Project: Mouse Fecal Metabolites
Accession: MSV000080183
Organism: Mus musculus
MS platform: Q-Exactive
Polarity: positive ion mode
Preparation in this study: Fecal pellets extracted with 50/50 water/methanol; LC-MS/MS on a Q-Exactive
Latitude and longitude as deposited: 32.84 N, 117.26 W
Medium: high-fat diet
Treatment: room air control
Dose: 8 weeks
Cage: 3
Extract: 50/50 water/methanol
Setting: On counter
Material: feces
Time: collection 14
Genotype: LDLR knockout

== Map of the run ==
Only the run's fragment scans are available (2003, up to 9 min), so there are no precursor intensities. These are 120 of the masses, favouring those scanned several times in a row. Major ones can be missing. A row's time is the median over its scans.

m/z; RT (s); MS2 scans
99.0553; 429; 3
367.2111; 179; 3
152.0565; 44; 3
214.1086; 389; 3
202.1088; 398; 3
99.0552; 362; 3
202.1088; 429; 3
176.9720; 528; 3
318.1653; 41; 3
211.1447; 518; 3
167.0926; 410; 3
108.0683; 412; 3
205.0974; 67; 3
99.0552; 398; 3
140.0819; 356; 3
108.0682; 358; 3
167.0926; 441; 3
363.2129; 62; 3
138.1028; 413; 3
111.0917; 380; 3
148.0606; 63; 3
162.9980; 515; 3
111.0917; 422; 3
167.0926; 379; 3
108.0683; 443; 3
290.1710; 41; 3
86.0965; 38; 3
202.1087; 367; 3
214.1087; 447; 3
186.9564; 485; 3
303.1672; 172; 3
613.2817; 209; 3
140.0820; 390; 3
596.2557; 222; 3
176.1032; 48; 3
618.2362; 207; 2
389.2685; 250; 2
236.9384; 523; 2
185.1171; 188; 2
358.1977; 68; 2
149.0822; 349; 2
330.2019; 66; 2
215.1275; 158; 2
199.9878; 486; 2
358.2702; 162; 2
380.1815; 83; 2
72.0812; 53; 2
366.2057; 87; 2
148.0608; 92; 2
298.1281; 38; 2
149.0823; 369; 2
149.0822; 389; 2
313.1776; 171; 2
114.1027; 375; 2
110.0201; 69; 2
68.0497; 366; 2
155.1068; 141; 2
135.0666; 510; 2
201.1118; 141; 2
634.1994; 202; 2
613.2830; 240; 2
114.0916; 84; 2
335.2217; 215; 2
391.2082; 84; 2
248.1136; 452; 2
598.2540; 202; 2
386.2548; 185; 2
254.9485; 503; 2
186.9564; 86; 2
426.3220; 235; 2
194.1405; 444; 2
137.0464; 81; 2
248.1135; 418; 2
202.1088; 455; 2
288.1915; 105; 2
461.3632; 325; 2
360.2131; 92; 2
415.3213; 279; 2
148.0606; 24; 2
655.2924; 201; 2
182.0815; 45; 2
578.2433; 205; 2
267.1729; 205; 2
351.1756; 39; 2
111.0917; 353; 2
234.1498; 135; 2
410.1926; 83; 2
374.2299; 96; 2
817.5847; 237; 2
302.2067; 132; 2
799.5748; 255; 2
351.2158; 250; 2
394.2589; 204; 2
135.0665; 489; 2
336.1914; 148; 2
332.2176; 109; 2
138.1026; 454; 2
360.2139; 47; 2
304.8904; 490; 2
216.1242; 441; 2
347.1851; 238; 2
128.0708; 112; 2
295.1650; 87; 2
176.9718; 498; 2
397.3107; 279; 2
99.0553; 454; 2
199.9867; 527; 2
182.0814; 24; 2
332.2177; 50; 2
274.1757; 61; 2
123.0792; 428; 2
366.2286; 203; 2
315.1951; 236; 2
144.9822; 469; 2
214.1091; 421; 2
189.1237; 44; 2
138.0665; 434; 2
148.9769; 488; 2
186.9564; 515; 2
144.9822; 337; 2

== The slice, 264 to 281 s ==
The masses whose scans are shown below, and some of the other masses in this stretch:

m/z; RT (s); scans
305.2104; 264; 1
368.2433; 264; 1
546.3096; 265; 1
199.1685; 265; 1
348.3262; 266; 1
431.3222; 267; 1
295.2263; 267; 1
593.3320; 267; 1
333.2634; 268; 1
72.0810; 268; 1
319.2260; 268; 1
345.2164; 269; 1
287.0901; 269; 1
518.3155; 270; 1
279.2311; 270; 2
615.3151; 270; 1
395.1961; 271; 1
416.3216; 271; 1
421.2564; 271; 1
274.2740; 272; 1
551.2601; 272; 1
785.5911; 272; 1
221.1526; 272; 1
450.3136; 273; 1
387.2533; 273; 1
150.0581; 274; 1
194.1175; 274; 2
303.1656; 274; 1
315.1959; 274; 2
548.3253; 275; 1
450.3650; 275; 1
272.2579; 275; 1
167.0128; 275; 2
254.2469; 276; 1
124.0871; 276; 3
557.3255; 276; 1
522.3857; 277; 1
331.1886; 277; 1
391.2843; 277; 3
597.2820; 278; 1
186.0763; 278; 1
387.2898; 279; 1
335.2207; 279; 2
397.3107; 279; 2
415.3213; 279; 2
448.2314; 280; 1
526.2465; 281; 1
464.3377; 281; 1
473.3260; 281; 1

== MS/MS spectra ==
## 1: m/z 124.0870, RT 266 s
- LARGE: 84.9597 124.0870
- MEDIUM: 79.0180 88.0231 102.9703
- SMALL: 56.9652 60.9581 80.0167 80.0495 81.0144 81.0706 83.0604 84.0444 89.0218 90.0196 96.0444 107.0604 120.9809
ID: Fragment formulas: 107.0604 C6H7N2+, 83.0604 C4H7N2+, 80.0495 C5H6N+. Tentative composition C6H10N3+.

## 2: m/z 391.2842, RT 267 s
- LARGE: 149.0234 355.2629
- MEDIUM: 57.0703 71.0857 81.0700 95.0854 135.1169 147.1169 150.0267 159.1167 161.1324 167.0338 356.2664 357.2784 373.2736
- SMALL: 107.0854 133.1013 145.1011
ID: Assigned product ions: 373.2736 C24H37O3+, 355.2629 C24H35O2+, 159.1167 C12H15+, 149.0234 C8H5O3+. Ion formula C24H39O4+; adduct and structure open. Confidence 0.99. Class: Steroids and steroid derivatives.

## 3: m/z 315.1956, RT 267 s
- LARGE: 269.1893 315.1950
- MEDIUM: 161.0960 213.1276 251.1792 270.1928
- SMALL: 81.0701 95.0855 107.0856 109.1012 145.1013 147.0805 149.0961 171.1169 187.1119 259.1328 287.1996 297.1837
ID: Fragment formulas: 269.1893 C19H25O+, 251.1792 C19H23+, 213.1276 C15H17O+. Ion formula C20H27O3+; adduct and structure open. Confidence 1.00. Class: Prenol lipids.

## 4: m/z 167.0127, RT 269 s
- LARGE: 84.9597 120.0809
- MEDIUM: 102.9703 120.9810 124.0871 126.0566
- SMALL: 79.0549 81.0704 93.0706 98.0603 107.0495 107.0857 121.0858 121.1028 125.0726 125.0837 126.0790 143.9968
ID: Reads as calcium adduct ion (CaC5H7N2O2+). A better scan would help confirm this. Confidence 0.87.

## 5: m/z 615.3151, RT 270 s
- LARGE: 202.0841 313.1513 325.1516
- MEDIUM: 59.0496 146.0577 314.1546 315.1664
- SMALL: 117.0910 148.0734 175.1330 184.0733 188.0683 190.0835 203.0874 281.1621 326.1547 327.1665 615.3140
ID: [M+Na]+ of C33H44N4O6, probably Urobilinogen, CCC1=C(C)C(Cc2[nH]c(Cc3[nH]c(CC4NC(=O)C(C)=C4CC)c(C)c3CCC(=O)O)c(CCC(=O)O)c2C)NC1=O. Confidence 0.72.
Chance of each structure for C33H44N4O6 [M+Na]+: Urobilinogen, CCC1=C(C)C(Cc2[nH]c(Cc3[nH]c(CC4NC(=O)C(C)=C4CC)c(C)c3CCC(=O)O)c(CCC(=O)O)c2C)NC1=O, p=0.72; CCC1=C(C)C(Cc2[nH]c(Cc3[nH]c(CC4NC(=O)C(CC)=C4C)c(C)c3CCC(=O)O)c(CCC(=O)O)c2C)NC1=O, p=0.08; none of these, p=0.20

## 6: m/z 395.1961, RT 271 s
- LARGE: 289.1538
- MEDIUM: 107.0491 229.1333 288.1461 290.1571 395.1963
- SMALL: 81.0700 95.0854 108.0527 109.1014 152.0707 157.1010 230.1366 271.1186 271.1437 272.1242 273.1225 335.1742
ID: C23H27N2O4+; most likely C23H26N2O4 as [M+H]+. No structure assigned. Confidence 0.96.

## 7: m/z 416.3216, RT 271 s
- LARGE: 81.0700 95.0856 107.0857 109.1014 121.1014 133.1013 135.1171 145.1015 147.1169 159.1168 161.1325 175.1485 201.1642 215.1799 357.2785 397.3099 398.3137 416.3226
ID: Mass differences fit H2O to 398.3137. C27H43O3+; most likely C27H46O5 as [M+H-2H2O]+. No structure assigned. Confidence 0.81. Class: Steroids and steroid derivatives. The selected precursor is its M+1 isotope peak.

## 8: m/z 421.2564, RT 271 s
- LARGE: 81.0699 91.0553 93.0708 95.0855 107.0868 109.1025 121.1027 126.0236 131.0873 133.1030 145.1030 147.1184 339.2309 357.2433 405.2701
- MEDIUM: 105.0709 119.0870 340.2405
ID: Small ions: 107.0868 C8H11+, 95.0855 C7H11+, 93.0708 C7H9+, 91.0553 C7H7+, 81.0699 C6H9+. Often a marker: 91.0553 (benzyl or tropylium); isomers are possible. No formula scored well. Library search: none.

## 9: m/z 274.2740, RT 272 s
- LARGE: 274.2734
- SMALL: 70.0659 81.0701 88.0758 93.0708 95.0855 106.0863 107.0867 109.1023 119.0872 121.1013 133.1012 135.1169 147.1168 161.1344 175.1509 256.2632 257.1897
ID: Fragment formulas: 121.1013 C9H13+, 95.0855 C7H11+. Ion formula C16H36NO2+; adduct and structure open. Confidence 0.99.

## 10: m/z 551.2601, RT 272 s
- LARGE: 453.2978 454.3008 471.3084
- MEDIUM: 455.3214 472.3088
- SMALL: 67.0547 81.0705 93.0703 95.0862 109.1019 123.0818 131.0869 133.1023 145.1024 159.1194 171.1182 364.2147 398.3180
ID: Assigned ions: 471.3084 C27H44NaO5+, 453.2978 C27H42NaO4+, 171.1182 C13H15+, 123.0818 C8H11O+, 93.0703 C7H9+, 81.0705 C6H9+. C27H44NaO8S+; most likely C27H44O8S as [M+Na]+. No structure assigned. Confidence 0.90.

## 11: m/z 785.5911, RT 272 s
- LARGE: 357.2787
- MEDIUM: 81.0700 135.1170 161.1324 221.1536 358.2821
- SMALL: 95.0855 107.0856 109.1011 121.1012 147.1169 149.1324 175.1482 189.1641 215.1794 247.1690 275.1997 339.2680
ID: Fragment formulas: 357.2787 C24H37O2+, 161.1324 C12H17+, 81.0700 C6H9+. Ion formula C48H81O8+; adduct and structure open. Confidence 1.00.

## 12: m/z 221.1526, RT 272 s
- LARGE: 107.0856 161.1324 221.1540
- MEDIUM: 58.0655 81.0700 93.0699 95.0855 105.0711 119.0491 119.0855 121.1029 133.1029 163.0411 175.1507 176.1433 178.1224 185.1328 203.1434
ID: Mass differences fit H2O to 203.1434, 2 H2O to 185.1328, C2H4O2 to 161.1324. Fragment formulas: 203.1434 C14H19O+, 161.1324 C12H17+, 119.0855 C9H11+, 107.0856 C8H11+, 93.0699 C7H9+, 81.0700 C6H9+. C14H21O2+; most likely C14H20O2 as [M+H]+. No structure assigned. Confidence 0.83.

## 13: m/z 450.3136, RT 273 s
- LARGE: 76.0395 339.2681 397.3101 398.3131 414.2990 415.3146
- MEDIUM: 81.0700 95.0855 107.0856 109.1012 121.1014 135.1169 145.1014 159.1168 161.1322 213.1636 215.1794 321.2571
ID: Small ions: 135.1169 C10H15+, 107.0856 C8H11+, 95.0855 C7H11+, 81.0700 C6H9+, 76.0395 C2H6NO2+. No formula scored well. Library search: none.

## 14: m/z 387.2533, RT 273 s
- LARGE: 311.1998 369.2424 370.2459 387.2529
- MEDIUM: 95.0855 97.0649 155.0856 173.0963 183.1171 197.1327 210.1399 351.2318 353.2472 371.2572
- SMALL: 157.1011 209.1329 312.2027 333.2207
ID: Ion formula C24H35O4+; adduct and structure open. Confidence 1.00. Class: Steroids and steroid derivatives.
Chance of each structure: 12alpha-hydroxy-3-oxochola-4,6-dien-24-oate, CC(CCC(=O)O)C1CCC2C3C=CC4=CC(=O)CCC4(C)C3CC(O)C12C as [M+H]+, p=0.30; 7alpha,12alpha-dihydroxy-3-oxochol-4-en-24-oate, CC(CCC(=O)O)C1CCC2C3C(O)CC4=CC(=O)CCC4(C)C3CC(O)C12C as [M+H-H2O]+, p=0.05; none of these, p=0.65

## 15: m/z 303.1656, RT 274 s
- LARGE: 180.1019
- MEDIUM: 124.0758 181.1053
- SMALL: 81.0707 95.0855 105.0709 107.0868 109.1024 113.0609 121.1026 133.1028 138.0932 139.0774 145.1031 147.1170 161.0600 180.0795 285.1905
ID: Small ions: 147.1170 C11H15+. Candidate ion formulas, none certain: C12H23N4O5+, score 0.09. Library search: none.

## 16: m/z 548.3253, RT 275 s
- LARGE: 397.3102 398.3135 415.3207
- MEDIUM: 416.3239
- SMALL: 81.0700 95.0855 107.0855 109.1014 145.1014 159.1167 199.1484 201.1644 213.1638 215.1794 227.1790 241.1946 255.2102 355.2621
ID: Assigned product ions: 213.1638 C16H21+, 159.1167 C12H15+, 145.1014 C11H13+. C27H50NO8S+; most likely C27H46O8S as [M+NH4]+. No structure assigned.

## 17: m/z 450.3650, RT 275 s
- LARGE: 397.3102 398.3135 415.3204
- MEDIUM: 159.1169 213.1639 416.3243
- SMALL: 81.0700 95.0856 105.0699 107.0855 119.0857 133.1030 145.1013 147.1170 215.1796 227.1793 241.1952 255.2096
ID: Small ions: 159.1169 C12H15+, 147.1170 C11H15+, 145.1013 C11H13+, 107.0855 C8H11+, 95.0856 C7H11+. No formula scored well. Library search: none.

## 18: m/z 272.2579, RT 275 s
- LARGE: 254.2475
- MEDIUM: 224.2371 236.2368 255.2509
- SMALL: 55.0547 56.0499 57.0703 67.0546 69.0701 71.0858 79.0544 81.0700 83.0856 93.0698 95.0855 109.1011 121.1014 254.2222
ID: Fragment formulas: 254.2475 C16H32NO+, 224.2371 C15H30N+. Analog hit: SPB 17:1;O2 | [M+H]+ | delta -14.0157 | -CH2. So [M+H]+ of C16H33NO2. Most simply one CH2 fewer (demethylated form or lower homolog), position undetermined. The link is tentative.

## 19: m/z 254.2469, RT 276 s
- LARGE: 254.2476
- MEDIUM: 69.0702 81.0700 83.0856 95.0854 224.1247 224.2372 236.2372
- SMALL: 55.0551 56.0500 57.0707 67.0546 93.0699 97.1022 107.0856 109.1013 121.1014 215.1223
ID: Elutes with scan 18, and together they fit one molecule, C16H33NO2, as [M+H]+ there and [M+H-H2O]+ here. The ion is then C16H32NO+.

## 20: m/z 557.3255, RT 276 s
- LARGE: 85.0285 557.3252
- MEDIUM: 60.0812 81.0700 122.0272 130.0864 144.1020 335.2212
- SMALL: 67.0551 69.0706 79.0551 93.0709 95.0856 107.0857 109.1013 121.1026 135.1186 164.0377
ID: Small ions: 107.0857 C8H11+, 95.0856 C7H11+, 85.0285 C4H5O2+, 81.0700 C6H9+, 60.0812 C3H10N+. Often a marker: 85.0285 (the acylcarnitine marker); isomers are possible. No formula scored well. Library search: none.

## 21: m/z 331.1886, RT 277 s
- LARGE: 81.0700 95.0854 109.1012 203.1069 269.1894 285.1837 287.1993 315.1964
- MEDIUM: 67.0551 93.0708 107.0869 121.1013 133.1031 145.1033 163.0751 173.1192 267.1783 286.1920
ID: Mass differences fit CO2 to 287.1993, CH2O2 to 285.1837. Small ions: 121.1013 C9H13+, 109.1012 C8H13+, 95.0854 C7H11+, 81.0700 C6H9+, 67.0551 C5H7+. Candidate ion formulas, none certain: C20H27O4+, score 0.39. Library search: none. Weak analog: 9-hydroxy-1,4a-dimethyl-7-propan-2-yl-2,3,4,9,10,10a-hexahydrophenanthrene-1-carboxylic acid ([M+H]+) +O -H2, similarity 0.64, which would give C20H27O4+.

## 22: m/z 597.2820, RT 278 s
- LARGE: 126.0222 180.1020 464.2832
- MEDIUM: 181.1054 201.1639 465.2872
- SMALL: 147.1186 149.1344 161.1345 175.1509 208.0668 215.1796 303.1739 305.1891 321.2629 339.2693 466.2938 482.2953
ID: Likely Taurochenodeoxycholic acid 3-sulfate, CC(CCC(=O)NCCS(=O)(=O)O)C1CCC2C3C(O)CC4CC(OS(=O)(=O)O)CCC4(C)C3CCC12C or a close isomer (C26H45NO9S2, [M+NH4]+). Confidence 0.78.
Chance of each structure for C26H45NO9S2 [M+NH4]+: Taurochenodeoxycholic acid 3-sulfate, CC(CCC(=O)NCCS(=O)(=O)O)C1CCC2C3C(O)CC4CC(OS(=O)(=O)O)CCC4(C)C3CCC12C, p=0.44; Taurochenodeoxycholic acid 7-sulfate, CC(CCC(=O)NCCS(=O)(=O)O)C1CCC2C3C(OS(=O)(=O)O)CC4CC(O)CCC4(C)C3CCC12C, p=0.08; taurodeoxycholic acid 3-sulfate, CC(CCC(=O)NCCS(=O)(=O)O)C1CCC2C3CCC4CC(OS(=O)(=O)O)CCC4(C)C3CC(O)C12C, p=0.07; none of these, p=0.41

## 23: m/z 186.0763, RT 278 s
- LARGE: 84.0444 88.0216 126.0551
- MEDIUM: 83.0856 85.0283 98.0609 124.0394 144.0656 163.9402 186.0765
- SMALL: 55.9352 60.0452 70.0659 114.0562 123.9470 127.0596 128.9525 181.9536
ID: Assigned ions: 126.0551 C6H8NO2+, 84.0444 C4H6NO+. Ion formula C8H12NO4+; adduct and structure open. Confidence 0.95.

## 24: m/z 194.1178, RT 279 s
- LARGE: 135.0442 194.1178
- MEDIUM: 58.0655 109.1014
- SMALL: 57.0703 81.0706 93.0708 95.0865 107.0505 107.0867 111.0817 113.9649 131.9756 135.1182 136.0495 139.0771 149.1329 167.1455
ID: Mass differences fit C3H9N to 135.0442. Fragments: 135.0442 C8H7O2+, 109.1014 C8H13+, 58.0655 C3H8N+, 57.0703 C4H9+. [M]+ of C11H16NO2; a weak lead is (4-carboxyphenyl)methyl-trimethylazanium, C[N+](C)(C)Cc1ccc(C(=O)O)cc1 or something close to it. Confidence 0.51.
Chance of each structure for C11H16NO2 [M]+: (4-carboxyphenyl)methyl-trimethylazanium, C[N+](C)(C)Cc1ccc(C(=O)O)cc1, p=0.27; none of these, p=0.73

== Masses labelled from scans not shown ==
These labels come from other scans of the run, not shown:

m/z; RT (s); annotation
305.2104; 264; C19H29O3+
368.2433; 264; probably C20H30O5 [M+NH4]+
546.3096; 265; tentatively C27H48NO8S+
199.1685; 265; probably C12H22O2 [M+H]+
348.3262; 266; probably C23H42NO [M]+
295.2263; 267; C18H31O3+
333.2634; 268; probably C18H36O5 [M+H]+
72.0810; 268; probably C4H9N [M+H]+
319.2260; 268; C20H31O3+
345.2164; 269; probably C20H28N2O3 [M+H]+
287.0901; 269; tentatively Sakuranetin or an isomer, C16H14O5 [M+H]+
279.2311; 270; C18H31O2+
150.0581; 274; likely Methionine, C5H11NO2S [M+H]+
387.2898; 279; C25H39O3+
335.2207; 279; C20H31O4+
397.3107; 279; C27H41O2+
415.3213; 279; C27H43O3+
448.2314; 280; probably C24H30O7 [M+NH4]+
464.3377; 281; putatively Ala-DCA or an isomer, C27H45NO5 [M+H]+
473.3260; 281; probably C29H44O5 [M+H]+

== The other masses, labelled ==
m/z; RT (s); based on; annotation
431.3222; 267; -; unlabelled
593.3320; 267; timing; probably [M+H]+ of the molecule that gives 615.3151 (likely Urobilinogen)
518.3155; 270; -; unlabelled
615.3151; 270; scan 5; likely Urobilinogen, C33H44N4O6 [M+Na]+
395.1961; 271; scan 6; probably C23H26N2O4 [M+H]+
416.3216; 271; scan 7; perhaps an isotope peak of C27H43O3+
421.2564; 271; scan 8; unlabelled
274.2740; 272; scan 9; C16H36NO2+
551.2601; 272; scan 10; probably C27H44O8S [M+Na]+
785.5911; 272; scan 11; C48H81O8+
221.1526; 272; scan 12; probably C14H20O2 [M+H]+
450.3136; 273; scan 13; unlabelled
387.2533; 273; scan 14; C24H35O4+
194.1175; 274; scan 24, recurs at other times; tentatively (4-carboxyphenyl)methyl-trimethylazanium or an isomer, C11H16NO2 [M]+, usually a lab contaminant (perhaps background, or a peak's tail)
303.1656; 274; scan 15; unlabelled
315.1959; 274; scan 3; C20H27O3+
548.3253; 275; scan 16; probably C27H46O8S [M+NH4]+
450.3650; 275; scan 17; unlabelled
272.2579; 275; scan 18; probably C16H33NO2 [M+H]+
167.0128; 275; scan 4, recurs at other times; probably a calcium adduct ion (perhaps background, or a peak's tail)
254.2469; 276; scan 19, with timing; probably [M+H-H2O]+ of the molecule that gives 272.2579 (C16H33NO2)
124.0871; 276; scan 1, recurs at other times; tentatively C6H10N3+ (perhaps background, or a peak's tail)
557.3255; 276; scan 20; unlabelled
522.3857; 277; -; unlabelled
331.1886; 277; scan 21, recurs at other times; unlabelled (perhaps background, or a peak's tail)
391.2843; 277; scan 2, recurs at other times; C24H39O4+ (perhaps background, or a peak's tail)
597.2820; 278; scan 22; likely Taurochenodeoxycholic acid 3-sulfate or an isomer, C26H45NO9S2 [M+NH4]+
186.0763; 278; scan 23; C8H12NO4+
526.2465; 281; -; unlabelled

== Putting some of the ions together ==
- At 270 s, 2 masses probably come from one molecule, likely Urobilinogen (C33H44N4O6): 615.3151 [M+Na]+ and 593.3320 [M+H]+.
- At 275 s, 2 masses probably come from one molecule, C16H33NO2: 272.2579 [M+H]+ and 254.2469 [M+H-H2O]+.